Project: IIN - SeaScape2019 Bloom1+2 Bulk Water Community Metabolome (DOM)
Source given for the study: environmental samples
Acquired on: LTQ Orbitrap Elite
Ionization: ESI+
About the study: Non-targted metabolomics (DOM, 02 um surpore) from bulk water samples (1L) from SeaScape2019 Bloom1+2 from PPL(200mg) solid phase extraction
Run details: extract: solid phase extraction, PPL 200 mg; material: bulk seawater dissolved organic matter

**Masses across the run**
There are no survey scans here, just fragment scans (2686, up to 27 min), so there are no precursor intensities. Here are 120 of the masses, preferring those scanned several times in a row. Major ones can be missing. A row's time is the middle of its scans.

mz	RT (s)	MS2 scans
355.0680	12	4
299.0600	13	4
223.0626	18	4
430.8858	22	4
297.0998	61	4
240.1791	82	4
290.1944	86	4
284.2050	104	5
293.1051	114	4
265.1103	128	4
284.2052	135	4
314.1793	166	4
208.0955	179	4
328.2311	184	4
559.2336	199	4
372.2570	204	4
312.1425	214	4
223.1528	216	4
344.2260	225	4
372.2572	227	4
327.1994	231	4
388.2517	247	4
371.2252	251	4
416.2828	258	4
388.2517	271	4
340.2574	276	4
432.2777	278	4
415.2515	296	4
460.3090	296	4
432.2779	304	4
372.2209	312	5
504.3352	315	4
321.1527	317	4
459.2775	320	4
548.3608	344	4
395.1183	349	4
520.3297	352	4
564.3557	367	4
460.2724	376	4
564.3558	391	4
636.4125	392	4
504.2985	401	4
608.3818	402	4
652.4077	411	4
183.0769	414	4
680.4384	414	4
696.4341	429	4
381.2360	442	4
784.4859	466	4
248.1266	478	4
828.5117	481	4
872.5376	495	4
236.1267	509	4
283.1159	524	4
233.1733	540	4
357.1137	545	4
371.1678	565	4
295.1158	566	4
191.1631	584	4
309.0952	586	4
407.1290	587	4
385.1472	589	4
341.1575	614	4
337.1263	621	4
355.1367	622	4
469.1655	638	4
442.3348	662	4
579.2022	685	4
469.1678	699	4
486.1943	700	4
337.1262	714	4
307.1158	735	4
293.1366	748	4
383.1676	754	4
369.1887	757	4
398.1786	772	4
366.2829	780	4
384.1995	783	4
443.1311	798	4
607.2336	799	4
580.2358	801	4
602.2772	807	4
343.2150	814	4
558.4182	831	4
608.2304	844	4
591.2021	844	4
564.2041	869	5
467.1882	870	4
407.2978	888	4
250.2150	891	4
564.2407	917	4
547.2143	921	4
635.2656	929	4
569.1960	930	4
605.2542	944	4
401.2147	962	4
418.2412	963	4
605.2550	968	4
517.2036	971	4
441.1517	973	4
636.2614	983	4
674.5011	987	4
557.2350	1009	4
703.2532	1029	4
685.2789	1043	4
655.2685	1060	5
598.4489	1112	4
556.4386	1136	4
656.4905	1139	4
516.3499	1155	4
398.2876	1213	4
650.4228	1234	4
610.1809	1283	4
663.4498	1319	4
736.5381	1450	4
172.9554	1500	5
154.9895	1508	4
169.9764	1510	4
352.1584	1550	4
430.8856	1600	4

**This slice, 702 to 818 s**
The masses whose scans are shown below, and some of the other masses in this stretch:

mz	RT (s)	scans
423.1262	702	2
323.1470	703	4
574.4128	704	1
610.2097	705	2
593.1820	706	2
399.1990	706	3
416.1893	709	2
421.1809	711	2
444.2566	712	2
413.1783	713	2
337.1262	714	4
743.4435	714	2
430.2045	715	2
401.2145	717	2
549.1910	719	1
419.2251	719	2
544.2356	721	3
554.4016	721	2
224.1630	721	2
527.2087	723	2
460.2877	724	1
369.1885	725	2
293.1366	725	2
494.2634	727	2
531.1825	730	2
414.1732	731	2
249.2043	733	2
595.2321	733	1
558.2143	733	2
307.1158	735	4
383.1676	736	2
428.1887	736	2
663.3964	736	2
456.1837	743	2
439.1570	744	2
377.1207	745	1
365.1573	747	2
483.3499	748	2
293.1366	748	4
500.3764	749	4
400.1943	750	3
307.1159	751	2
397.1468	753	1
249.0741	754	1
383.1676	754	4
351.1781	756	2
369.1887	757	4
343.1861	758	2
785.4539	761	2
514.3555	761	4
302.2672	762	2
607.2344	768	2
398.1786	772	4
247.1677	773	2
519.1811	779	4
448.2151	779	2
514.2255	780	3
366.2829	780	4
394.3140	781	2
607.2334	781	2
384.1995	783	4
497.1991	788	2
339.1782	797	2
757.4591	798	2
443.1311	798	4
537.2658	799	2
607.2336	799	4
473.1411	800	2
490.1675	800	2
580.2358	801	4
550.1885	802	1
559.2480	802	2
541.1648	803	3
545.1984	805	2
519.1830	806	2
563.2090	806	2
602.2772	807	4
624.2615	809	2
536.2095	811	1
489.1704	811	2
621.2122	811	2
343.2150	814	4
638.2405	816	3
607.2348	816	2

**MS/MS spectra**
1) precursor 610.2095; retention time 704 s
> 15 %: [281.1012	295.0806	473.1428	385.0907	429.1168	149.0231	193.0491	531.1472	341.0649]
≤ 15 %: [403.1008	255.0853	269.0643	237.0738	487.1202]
Ion C28H36NO14+, likely [M+NH4]+ of C28H32O14; structure open. Likely class: Carboxylic acids and derivatives.
Annotated peaks: 149.0231: C8H5O3+; 193.0491: C10H9O4+; 255.0853: C12H15O6+; 269.0643: C12H13O7+; 281.1012: C14H17O6+; 295.0806: C14H15O7+; 341.0649: C18H13O7+; 385.0907: C20H17O8+; 403.1008: C20H19O9+; 429.1168: C22H21O9+; 473.1428: C24H25O10+; 531.1472: C26H27O12+

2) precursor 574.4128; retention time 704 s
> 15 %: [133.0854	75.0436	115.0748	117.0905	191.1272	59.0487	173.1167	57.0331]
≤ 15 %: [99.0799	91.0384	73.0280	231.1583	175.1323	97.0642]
Ion C27H60NO11+, likely [M+NH4]+ of C27H56O11; structure open.
Annotated peaks: 57.0331: C3H5O+; 59.0487: C3H7O+; 73.0280: C3H5O2+; 75.0436: C3H7O2+; 91.0384: C3H7O3+; 97.0642: C6H9O+; 99.0799: C6H11O+; 115.0748: C6H11O2+; 117.0905: C6H13O2+; 133.0854: C6H13O3+; 173.1167: C9H17O3+; 175.1323: C9H19O3+; 191.1272: C9H19O4+; 231.1583: C12H23O4+

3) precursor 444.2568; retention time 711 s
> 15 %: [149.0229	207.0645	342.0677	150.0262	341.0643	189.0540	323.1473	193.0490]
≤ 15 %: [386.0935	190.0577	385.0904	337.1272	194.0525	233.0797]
Ion C22H38NO8+, likely [M+NH4]+ of C22H34O8; structure open.
Annotated peaks: 149.0229: C8H5O3+; 189.0540: C11H9O3+; 193.0490: C10H9O4+; 207.0645: C11H11O4+; 233.0797: C13H13O4+

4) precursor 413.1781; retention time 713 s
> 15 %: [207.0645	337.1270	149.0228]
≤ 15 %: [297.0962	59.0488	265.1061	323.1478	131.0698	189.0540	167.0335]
Ion C20H29O9+, likely [M+H]+ of C20H28O9; structure open.
Annotated peaks: 59.0488: C3H7O+; 131.0698: C6H11O3+; 149.0228: C8H5O3+; 189.0540: C11H9O3+; 207.0645: C11H11O4+; 265.1061: C14H17O5+; 297.0962: C14H17O7+; 323.1478: C17H23O6+ (C3H6O3 lost); 337.1270: C17H21O7+ (C3H8O2 lost)

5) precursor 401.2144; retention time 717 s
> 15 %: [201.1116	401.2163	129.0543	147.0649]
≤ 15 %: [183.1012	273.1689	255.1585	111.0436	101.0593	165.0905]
Composition C20H33O8+; not identified further.
Annotated peaks: 101.0593: C5H9O2+; 111.0436: C6H7O2+; 129.0543: C6H9O3+; 147.0649: C6H11O4+; 183.1012: C10H15O3+; 201.1116: C10H17O4+; 255.1585: C14H23O4+; 273.1689: C14H25O5+; 401.2163: C20H33O8+ precursor

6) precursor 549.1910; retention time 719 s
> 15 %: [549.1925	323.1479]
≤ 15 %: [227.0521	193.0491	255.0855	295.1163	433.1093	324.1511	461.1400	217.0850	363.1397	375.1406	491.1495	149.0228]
Ion C25H34NaO12+, likely [M+Na]+ of C25H34O12; structure open.
Annotated peaks: 149.0228: C8H5O3+; 193.0491: C10H9O4+; 217.0850: C13H13O3+; 227.0521: C8H12NaO6+; 255.0855: C12H15O6+; 295.1163: C15H19O6+; 323.1479: C17H23O6+; 363.1397: C17H24NaO7+; 375.1406: C18H24NaO7+; 433.1093: C19H22NaO10+; 461.1400: C21H26NaO10+ (C4H8O2 lost); 491.1495: C22H28NaO11+ (C3H6O lost); 549.1925: C25H34NaO12+ precursor

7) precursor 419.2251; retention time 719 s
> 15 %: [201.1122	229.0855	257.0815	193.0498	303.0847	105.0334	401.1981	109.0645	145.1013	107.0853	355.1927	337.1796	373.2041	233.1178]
Composition C20H35O9+; not identified further. This ion alone may not settle the call.
Annotated peaks: 105.0334: C7H5O+; 107.0853: C8H11+; 109.0645: C7H9O+; 145.1013: C11H13+; 193.0498: C10H9O4+; 201.1122: C10H17O4+; 229.0855: C14H13O3+

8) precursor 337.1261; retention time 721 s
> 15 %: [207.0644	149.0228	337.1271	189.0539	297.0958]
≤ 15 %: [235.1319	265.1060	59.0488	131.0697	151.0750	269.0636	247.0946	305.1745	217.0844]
Composition C17H21O7+; not identified further.
Annotated peaks: 59.0488: C3H7O+; 149.0228: C8H5O3+; 189.0539: C11H9O3+; 207.0644: C11H11O4+; 235.1319: C14H19O3+; 265.1060: C14H17O5+ (C3H4O2 lost); 297.0958: C14H17O7+ (C3H4 lost); 337.1271: C17H21O7+ precursor

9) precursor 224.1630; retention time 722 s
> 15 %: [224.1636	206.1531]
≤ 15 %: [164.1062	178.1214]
Ion C13H22NO2+, likely [M+H]+ of C13H21NO2; structure open.
Annotated peaks: 164.1062: C10H14NO+ (C3H8O lost); 206.1531: C13H20NO+ (H2O lost); 224.1636: C13H22NO2+ precursor

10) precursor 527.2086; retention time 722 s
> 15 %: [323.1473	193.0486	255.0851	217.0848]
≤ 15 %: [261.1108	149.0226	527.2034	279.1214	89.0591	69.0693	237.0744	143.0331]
Elutes with scan 6, and the two masses fit one molecule, C25H34O12, as [M+Na]+ there and [M+H]+ here. The ion is then C25H35O12+.
Annotated peaks: 89.0591: C4H9O2+; 149.0226: C8H5O3+; 193.0486: C10H9O4+; 217.0848: C13H13O3+; 255.0851: C12H15O6+; 261.1108: C15H17O4+; 279.1214: C15H19O5+; 323.1473: C17H23O6+

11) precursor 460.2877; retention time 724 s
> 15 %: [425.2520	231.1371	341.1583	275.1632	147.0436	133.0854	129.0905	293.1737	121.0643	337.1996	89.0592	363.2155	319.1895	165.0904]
Ion C23H42NO8+, likely [M+NH4]+ of C23H38O8; structure open.
Annotated peaks: 89.0592: C4H9O2+; 121.0643: C8H9O+; 129.0905: C7H13O2+; 133.0854: C6H13O3+; 147.0436: C9H7O2+; 165.0904: C10H13O2+; 231.1371: C15H19O2+; 363.2155: C21H31O5+; 425.2520: C23H37O7+ (H2O + NH3 lost)

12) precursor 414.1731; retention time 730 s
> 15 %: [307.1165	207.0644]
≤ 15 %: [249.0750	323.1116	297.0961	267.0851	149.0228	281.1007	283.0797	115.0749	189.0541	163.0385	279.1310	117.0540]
Ion C19H28NO9+, likely [M+NH4]+ of C19H24O9; structure open.
Annotated peaks: 149.0228: C8H5O3+; 207.0644: C11H11O4+; 249.0750: C13H13O5+; 267.0851: C13H15O6+; 281.1007: C14H17O6+; 297.0961: C14H17O7+; 307.1165: C16H19O6+; 323.1116: C16H19O7+ (C3H9NO2 lost)

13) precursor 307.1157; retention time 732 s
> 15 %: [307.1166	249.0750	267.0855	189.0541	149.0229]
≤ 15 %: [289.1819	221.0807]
Best ion formula, uncertain: C16H19O6+.
Annotated peaks: 149.0229: C8H5O3+; 189.0541: C11H9O3+; 249.0750: C13H13O5+ (C3H6O lost); 267.0855: C13H15O6+ (C3H4 lost); 307.1166: C16H19O6+ precursor

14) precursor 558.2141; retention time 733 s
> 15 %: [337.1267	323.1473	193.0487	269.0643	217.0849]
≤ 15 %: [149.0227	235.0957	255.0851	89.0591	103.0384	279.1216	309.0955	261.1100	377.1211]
Ion C25H36NO13+, likely [M+NH4]+ of C25H32O13; structure open.
Annotated peaks: 89.0591: C4H9O2+; 103.0384: C4H7O3+; 149.0227: C8H5O3+; 193.0487: C10H9O4+; 217.0849: C13H13O3+; 235.0957: C13H15O4+; 255.0851: C12H15O6+; 269.0643: C12H13O7+; 279.1216: C15H19O5+; 309.0955: C15H17O7+; 323.1473: C17H23O6+; 337.1267: C17H21O7+

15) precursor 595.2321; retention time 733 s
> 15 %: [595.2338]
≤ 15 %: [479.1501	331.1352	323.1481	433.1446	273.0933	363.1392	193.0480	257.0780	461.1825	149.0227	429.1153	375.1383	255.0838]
Ion C27H40NaO13+, likely [M+Na]+ of C27H40O13; structure open.
Annotated peaks: 149.0227: C8H5O3+; 193.0480: C10H9O4+; 255.0838: C10H16NaO6+; 257.0780: C13H14NaO4+; 273.0933: C10H18NaO7+; 323.1481: C17H23O6+; 331.1352: C13H24NaO8+; 363.1392: C17H24NaO7+; 433.1446: C20H26NaO9+; 479.1501: C21H28NaO11+; 595.2338: C27H40NaO13+ precursor

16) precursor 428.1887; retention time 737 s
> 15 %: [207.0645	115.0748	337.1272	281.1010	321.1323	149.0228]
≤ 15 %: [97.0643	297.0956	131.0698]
Ion C20H30NO9+, likely [M+NH4]+ of C20H26O9; structure open.
Annotated peaks: 97.0643: C6H9O+; 115.0748: C6H11O2+; 149.0228: C8H5O3+; 207.0645: C11H11O4+; 281.1010: C14H17O6+; 297.0956: C14H17O7+; 321.1323: C17H21O6+; 337.1272: C17H21O7+ (C3H9NO2 lost)

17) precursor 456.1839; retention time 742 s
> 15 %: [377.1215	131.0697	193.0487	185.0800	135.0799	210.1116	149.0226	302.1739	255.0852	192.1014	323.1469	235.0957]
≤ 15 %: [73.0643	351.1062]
Composition C21H30NO10+; not identified further.
Annotated peaks: 73.0643: C4H9O+; 131.0697: C6H11O3+; 135.0799: C9H11O+; 149.0226: C8H5O3+; 185.0800: C9H13O4+; 192.1014: C11H14NO2+; 193.0487: C10H9O4+; 210.1116: C11H16NO3+; 235.0957: C13H15O4+; 255.0852: C12H15O6+; 302.1739: C18H24NO3+; 323.1469: C17H23O6+; 351.1062: C17H19O8+; 377.1215: C19H21O8+

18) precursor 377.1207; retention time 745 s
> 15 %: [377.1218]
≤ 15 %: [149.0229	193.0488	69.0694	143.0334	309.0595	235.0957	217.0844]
Best ion formula, uncertain: C19H21O8+.
Annotated peaks: 69.0694: C5H9+; 143.0334: C6H7O4+; 149.0229: C8H5O3+; 193.0488: C10H9O4+; 217.0844: C13H13O3+; 235.0957: C13H15O4+; 309.0595: C14H13O8+ (C5H8 lost); 377.1218: C19H21O8+ precursor

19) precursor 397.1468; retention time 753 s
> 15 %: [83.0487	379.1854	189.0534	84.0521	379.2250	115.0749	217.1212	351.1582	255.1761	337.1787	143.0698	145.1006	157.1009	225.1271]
Best ion formula, uncertain: C19H25O9+. This ion alone may not settle the call.
Annotated peaks: 83.0487: C5H7O+; 115.0749: C6H11O2+; 143.0698: C7H11O3+; 145.1006: C11H13+; 157.1009: C12H13+; 189.0534: C11H9O3+; 217.1212: C14H17O2+; 225.1271: C16H17O+

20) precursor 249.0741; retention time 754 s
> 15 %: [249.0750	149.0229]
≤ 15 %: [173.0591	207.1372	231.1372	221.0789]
Composition C13H13O5+; not identified further.
Annotated peaks: 149.0229: C8H5O3+; 173.0591: C11H9O2+ (C2H4O3 lost); 249.0750: C13H13O5+ precursor

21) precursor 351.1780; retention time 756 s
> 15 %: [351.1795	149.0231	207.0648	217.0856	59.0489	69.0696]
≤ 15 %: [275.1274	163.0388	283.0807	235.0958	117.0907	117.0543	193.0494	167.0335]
Best ion formula, uncertain: C19H27O6+.
Annotated peaks: 59.0489: C3H7O+; 69.0696: C5H9+; 117.0907: C6H13O2+; 149.0231: C8H5O3+; 163.0388: C9H7O3+; 207.0648: C11H11O4+; 217.0856: C13H13O3+; 235.0958: C13H15O4+; 275.1274: C16H19O4+ (C3H8O2 lost); 351.1795: C19H27O6+ precursor

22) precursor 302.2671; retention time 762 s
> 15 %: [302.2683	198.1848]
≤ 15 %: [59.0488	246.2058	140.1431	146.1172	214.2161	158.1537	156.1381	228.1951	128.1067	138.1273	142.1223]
Composition C17H36NO3+; not identified further.
Annotated peaks: 59.0488: C3H7O+; 128.1067: C7H14NO+; 140.1431: C9H18N+; 146.1172: C7H16NO2+; 156.1381: C9H18NO+; 158.1537: C9H20NO+; 198.1848: C12H24NO+; 214.2161: C13H28NO+ (C4H8O2 lost); 228.1951: C13H26NO2+ (C4H10O lost); 246.2058: C13H28NO3+ (C4H8 lost); 302.2683: C17H36NO3+ precursor

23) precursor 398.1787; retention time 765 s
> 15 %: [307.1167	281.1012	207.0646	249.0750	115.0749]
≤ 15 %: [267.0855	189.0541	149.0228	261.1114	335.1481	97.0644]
Ion C19H28NO8+, likely [M+NH4]+ of C19H24O8; structure open.
Annotated peaks: 115.0749: C6H11O2+; 149.0228: C8H5O3+; 189.0541: C11H9O3+; 207.0646: C11H11O4+; 249.0750: C13H13O5+; 267.0855: C13H15O6+; 281.1012: C14H17O6+; 307.1167: C16H19O6+ (C3H9NO2 lost)

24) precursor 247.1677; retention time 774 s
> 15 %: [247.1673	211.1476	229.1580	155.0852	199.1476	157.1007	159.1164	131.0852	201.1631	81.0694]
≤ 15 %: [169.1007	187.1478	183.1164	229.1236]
Composition C16H23O2+; not identified further.
Annotated peaks: 81.0694: C6H9+; 131.0852: C10H11+; 157.1007: C12H13+ (C4H10O2 lost); 159.1164: C12H15+ (C4H8O2 lost); 169.1007: C13H13+; 183.1164: C14H15+; 187.1478: C14H19+ (C2H4O2 lost); 199.1476: C15H19+ (CH4O2 lost); 201.1631: C15H21+ (CH2O2 lost); 211.1476: C16H19+ (2 H2O lost); 229.1580: C16H21O+ (H2O lost); 247.1673: C16H23O2+ precursor

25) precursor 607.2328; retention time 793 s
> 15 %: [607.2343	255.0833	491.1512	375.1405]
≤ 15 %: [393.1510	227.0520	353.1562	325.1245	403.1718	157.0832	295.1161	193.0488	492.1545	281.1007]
Ion C28H40NaO13+, likely [M+Na]+ of C28H40O13; structure open.
Annotated peaks: 157.0832: C6H14NaO3+; 193.0488: C10H9O4+; 227.0520: C8H12NaO6+; 255.0833: C10H16NaO6+; 281.1007: C14H17O6+; 295.1161: C15H19O6+; 325.1245: C14H22NaO7+; 353.1562: C16H26NaO7+; 375.1405: C18H24NaO7+; 393.1510: C18H26NaO8+; 403.1718: C20H28NaO7+; 491.1512: C22H28NaO11+; 607.2343: C28H40NaO13+ precursor

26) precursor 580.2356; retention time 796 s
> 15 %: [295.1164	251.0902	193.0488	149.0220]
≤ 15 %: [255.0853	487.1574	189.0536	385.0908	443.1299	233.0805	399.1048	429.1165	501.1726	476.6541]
Ion C28H38NO12+, likely [M+NH4]+ of C28H34O12; structure open.
Annotated peaks: 149.0220: C8H5O3+; 189.0536: C11H9O3+; 193.0488: C10H9O4+; 233.0805: C13H13O4+; 251.0902: C13H15O5+; 255.0853: C12H15O6+; 295.1164: C15H19O6+; 487.1574: C25H27O10+; 501.1726: C26H29O10+

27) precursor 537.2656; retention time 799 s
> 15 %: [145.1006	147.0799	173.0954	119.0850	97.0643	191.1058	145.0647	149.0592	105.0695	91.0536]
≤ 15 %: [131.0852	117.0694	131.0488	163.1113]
Composition C28H41O10+; not identified further.
Annotated peaks: 91.0536: C7H7+; 97.0643: C6H9O+; 105.0695: C8H9+; 117.0694: C9H9+; 119.0850: C9H11+; 131.0488: C9H7O+; 131.0852: C10H11+; 145.0647: C10H9O+; 145.1006: C11H13+; 147.0799: C10H11O+; 149.0592: C9H9O2+; 163.1113: C11H15O+; 173.0954: C12H13O+; 191.1058: C12H15O2+

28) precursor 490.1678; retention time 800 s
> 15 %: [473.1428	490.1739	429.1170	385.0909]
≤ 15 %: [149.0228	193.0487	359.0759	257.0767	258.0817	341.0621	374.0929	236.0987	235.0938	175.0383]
Ion C24H28NO10+, likely [M+NH4]+ of C24H24O10; structure open.
Possible structures for C24H24O10 [M+NH4]+ (probability): O=C1OCCOCCOC(=O)c2ccc(cc2)C(=O)OCCOCCOC(=O)c2ccc1cc2: 0.22; O=C1OCCOCCOC(=O)c2cccc(c2)C(=O)OCCOCCOC(=O)c2cccc1c2: 0.13; O=C1OCCOCCOC(=O)c2ccccc2C(=O)OCCOCCOC(=O)c2ccccc21: 0.05; not listed: 0.60
Annotated peaks: 149.0228: C8H5O3+; 193.0487: C10H9O4+; 385.0909: C20H17O8+; 429.1170: C22H21O9+ (C2H7NO lost); 473.1428: C24H25O10+ (NH3 lost); 490.1739: C24H28NO10+ precursor

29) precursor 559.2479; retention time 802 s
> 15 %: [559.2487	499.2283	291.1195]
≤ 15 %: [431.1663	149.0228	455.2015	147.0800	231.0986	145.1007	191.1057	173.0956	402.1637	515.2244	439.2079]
Composition C28H40NaO10+; not identified further.
Annotated peaks: 145.1007: C11H13+; 147.0800: C10H11O+; 149.0228: C8H5O3+; 173.0956: C12H13O+; 191.1057: C12H15O2+; 231.0986: C12H16NaO3+; 291.1195: C14H20NaO5+; 431.1663: C21H28NaO8+; 439.2079: C24H32NaO6+; 455.2015: C24H32NaO7+; 499.2283: C26H36NaO8+ (C2H4O2 lost); 559.2487: C28H40NaO10+ precursor

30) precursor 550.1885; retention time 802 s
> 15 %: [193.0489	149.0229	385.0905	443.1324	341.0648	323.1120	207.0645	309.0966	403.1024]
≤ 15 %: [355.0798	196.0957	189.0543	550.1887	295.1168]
Composition C26H32NO12+; not identified further.
Annotated peaks: 149.0229: C8H5O3+; 189.0543: C11H9O3+; 193.0489: C10H9O4+; 196.0957: C10H14NO3+; 207.0645: C11H11O4+; 295.1168: C15H19O6+; 309.0966: C15H17O7+; 323.1120: C16H19O7+; 341.0648: C18H13O7+; 355.0798: C19H15O7+; 385.0905: C20H17O8+; 403.1024: C23H17NO6+•; 443.1324: C23H23O9+; 550.1887: C26H32NO12+ precursor

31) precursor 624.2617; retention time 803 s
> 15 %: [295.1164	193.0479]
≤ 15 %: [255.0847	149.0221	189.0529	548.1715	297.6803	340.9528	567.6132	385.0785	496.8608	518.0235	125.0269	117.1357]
Ion C30H42NO13+, likely [M+NH4]+ of C30H38O13; structure open. This ion alone may not settle the call.
Annotated peaks: 149.0221: C8H5O3+; 189.0529: C11H9O3+; 193.0479: C10H9O4+; 255.0847: C12H15O6+; 295.1164: C15H19O6+

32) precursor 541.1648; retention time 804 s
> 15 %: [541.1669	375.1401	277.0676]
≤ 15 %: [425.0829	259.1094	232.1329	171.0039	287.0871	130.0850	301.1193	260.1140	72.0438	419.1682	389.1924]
Ion C26H30NaO11+, likely [M+Na]+ of C26H30O11; structure open.
Annotated peaks: 277.0676: C12H14NaO6+; 375.1401: C18H24NaO7+; 425.0829: C20H18NaO9+; 541.1669: C26H30NaO11+ precursor

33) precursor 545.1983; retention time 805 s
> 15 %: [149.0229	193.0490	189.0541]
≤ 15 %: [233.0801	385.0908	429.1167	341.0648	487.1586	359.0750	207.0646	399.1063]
Appears at about the same time as scan 26, and the two masses fit one molecule, C28H34O12, as [M+NH4]+ there and [M+H-H2O]+ here. That would make the ion C28H33O11+.
Annotated peaks: 149.0229: C8H5O3+; 189.0541: C11H9O3+; 193.0490: C10H9O4+; 207.0646: C11H11O4+; 233.0801: C13H13O4+; 341.0648: C18H13O7+; 359.0750: C18H15O8+; 385.0908: C20H17O8+; 399.1063: C21H19O8+; 429.1167: C22H21O9+; 487.1586: C25H27O10+ (C3H6O lost)

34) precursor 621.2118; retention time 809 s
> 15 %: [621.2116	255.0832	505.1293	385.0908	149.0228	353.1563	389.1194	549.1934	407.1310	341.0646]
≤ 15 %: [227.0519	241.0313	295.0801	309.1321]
Ion C28H38NaO14+, likely [M+Na]+ of C28H38O14; structure open.
Annotated peaks: 149.0228: C8H5O3+; 227.0519: C8H12NaO6+; 241.0313: C8H10NaO7+; 255.0832: C10H16NaO6+; 295.0801: C14H15O7+; 309.1321: C16H21O6+; 341.0646: C18H13O7+; 353.1563: C16H26NaO7+; 389.1194: C18H22NaO8+; 407.1310: C20H23O9+; 505.1293: C22H26NaO12+; 621.2116: C28H38NaO14+ precursor

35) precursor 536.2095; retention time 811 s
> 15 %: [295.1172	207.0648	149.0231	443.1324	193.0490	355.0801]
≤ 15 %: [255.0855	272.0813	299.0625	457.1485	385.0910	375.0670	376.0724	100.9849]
Ion C26H34NO11+, likely [M+NH4]+ of C26H30O11; structure open.
Annotated peaks: 149.0231: C8H5O3+; 193.0490: C10H9O4+; 207.0648: C11H11O4+; 255.0855: C12H15O6+; 272.0813: C19H12O2+•; 295.1172: C15H19O6+; 443.1324: C23H23O9+; 457.1485: C24H25O9+

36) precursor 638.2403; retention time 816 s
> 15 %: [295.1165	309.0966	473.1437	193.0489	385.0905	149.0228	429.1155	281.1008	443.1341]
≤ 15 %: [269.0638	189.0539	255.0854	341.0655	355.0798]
Ion C30H40NO14+, likely [M+NH4]+ of C30H36O14; structure open.
Annotated peaks: 149.0228: C8H5O3+; 189.0539: C11H9O3+; 193.0489: C10H9O4+; 255.0854: C12H15O6+; 269.0638: C12H13O7+; 281.1008: C14H17O6+; 295.1165: C15H19O6+; 309.0966: C15H17O7+; 355.0798: C19H15O7+; 385.0905: C20H17O8+; 429.1155: C22H21O9+; 473.1437: C24H25O10+

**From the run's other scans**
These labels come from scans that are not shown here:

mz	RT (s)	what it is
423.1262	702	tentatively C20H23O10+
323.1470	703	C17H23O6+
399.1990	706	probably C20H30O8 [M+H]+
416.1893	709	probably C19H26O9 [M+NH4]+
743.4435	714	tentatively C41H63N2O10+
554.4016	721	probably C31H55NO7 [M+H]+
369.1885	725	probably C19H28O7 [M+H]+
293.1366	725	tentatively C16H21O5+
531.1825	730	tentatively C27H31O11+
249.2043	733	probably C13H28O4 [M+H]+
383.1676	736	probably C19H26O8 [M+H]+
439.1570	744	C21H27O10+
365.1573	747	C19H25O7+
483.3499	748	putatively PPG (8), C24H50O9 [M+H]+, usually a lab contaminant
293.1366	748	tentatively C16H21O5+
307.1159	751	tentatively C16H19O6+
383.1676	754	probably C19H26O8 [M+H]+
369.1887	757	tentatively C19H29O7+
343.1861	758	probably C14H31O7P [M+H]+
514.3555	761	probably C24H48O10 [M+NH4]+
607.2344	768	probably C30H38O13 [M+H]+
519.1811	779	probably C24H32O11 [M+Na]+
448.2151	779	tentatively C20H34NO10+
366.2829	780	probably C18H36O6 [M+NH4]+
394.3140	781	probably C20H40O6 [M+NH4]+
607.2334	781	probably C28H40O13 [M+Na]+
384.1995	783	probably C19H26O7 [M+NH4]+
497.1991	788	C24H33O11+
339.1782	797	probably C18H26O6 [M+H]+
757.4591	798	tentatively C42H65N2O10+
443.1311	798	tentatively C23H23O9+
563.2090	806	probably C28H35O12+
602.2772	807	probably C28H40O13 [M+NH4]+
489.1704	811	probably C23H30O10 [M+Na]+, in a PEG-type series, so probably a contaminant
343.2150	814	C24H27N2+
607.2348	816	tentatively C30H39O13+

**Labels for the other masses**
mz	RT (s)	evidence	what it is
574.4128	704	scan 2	probably C27H56O11 [M+NH4]+
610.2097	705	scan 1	probably C28H32O14 [M+NH4]+
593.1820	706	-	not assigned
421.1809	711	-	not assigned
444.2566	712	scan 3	probably C22H34O8 [M+NH4]+
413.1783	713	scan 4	probably C20H28O9 [M+H]+
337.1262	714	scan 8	C17H21O7+
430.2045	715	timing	probably [M+NH4]+ of the molecule that gives 413.1783 (C20H28O9)
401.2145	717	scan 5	C20H33O8+
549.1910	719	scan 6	probably C25H34O12 [M+Na]+
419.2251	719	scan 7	probably C20H35O9+
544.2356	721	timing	probably [M+NH4]+ of the molecule that gives 549.1910 (C25H34O12)
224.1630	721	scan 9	probably C13H21NO2 [M+H]+
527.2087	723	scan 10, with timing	probably [M+H]+ of the molecule that gives 549.1910 (C25H34O12)
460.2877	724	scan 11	probably C23H38O8 [M+NH4]+
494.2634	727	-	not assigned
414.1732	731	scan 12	probably C19H24O9 [M+NH4]+
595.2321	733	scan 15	probably C27H40O13 [M+Na]+
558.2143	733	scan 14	probably C25H32O13 [M+NH4]+
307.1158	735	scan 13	tentatively C16H19O6+
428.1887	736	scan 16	probably C20H26O9 [M+NH4]+
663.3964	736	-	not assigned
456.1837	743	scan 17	C21H30NO10+
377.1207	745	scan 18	tentatively C19H21O8+
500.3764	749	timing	probably [M+NH4]+ of the molecule that gives 483.3499 (putatively PPG (8)), usually a lab contaminant
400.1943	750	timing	probably [M+NH4]+ of the molecule that gives 383.1676 (C19H26O8)
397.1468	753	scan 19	tentatively C19H25O9+
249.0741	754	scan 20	C13H13O5+
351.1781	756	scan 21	tentatively C19H27O6+
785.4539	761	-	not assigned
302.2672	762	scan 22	C17H36NO3+
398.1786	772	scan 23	probably C19H24O8 [M+NH4]+
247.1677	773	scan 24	C16H23O2+
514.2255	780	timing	probably [M+NH4]+ of the molecule that gives 519.1811 (C24H32O11)
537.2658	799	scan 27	C28H41O10+
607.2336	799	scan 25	probably C28H40O13 [M+Na]+
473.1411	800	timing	probably [M+H]+ of the molecule that gives 490.1675 (C24H24O10)
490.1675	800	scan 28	probably C24H24O10 [M+NH4]+
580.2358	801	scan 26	probably C28H34O12 [M+NH4]+
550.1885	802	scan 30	C26H32NO12+
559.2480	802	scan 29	C28H40NaO10+
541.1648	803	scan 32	probably C26H30O11 [M+Na]+
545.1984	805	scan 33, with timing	probably [M+H-H2O]+ of the molecule that gives 580.2358 (C28H34O12)
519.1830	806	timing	probably [M+H]+ of the molecule that gives 536.2095 (C26H30O11)
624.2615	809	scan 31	probably C30H38O13 [M+NH4]+
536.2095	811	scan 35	probably C26H30O11 [M+NH4]+
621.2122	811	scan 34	probably C28H38O14 [M+Na]+
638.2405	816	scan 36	probably C30H36O14 [M+NH4]+

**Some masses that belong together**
- At 713 s, 2 masses probably come from one molecule, C20H28O9: 413.1783 [M+H]+ and 430.2045 [M+NH4]+.
- At 719 s, 3 masses probably come from one molecule, C25H34O12: 549.1910 [M+Na]+, 527.2087 [M+H]+ and 544.2356 [M+NH4]+.
- At 748 s, 2 masses probably come from one molecule, putatively PPG (8) (C24H50O9), usually a lab contaminant: 483.3499 [M+H]+ and 500.3764 [M+NH4]+.
- At 754 s, 2 masses probably come from one molecule, C19H26O8: 383.1676 [M+H]+ and 400.1943 [M+NH4]+.
- At 779 s, 2 masses probably come from one molecule, C24H32O11: 519.1811 [M+Na]+ and 514.2255 [M+NH4]+.
- At 800 s, 2 masses probably come from one molecule, C24H24O10: 490.1675 [M+NH4]+ and 473.1411 [M+H]+.
- At 801 s, 2 masses probably come from one molecule, C28H34O12: 580.2358 [M+NH4]+ and 545.1984 [M+H-H2O]+.
- At 811 s, 2 masses probably come from one molecule, C26H30O11: 536.2095 [M+NH4]+ and 519.1830 [M+H]+.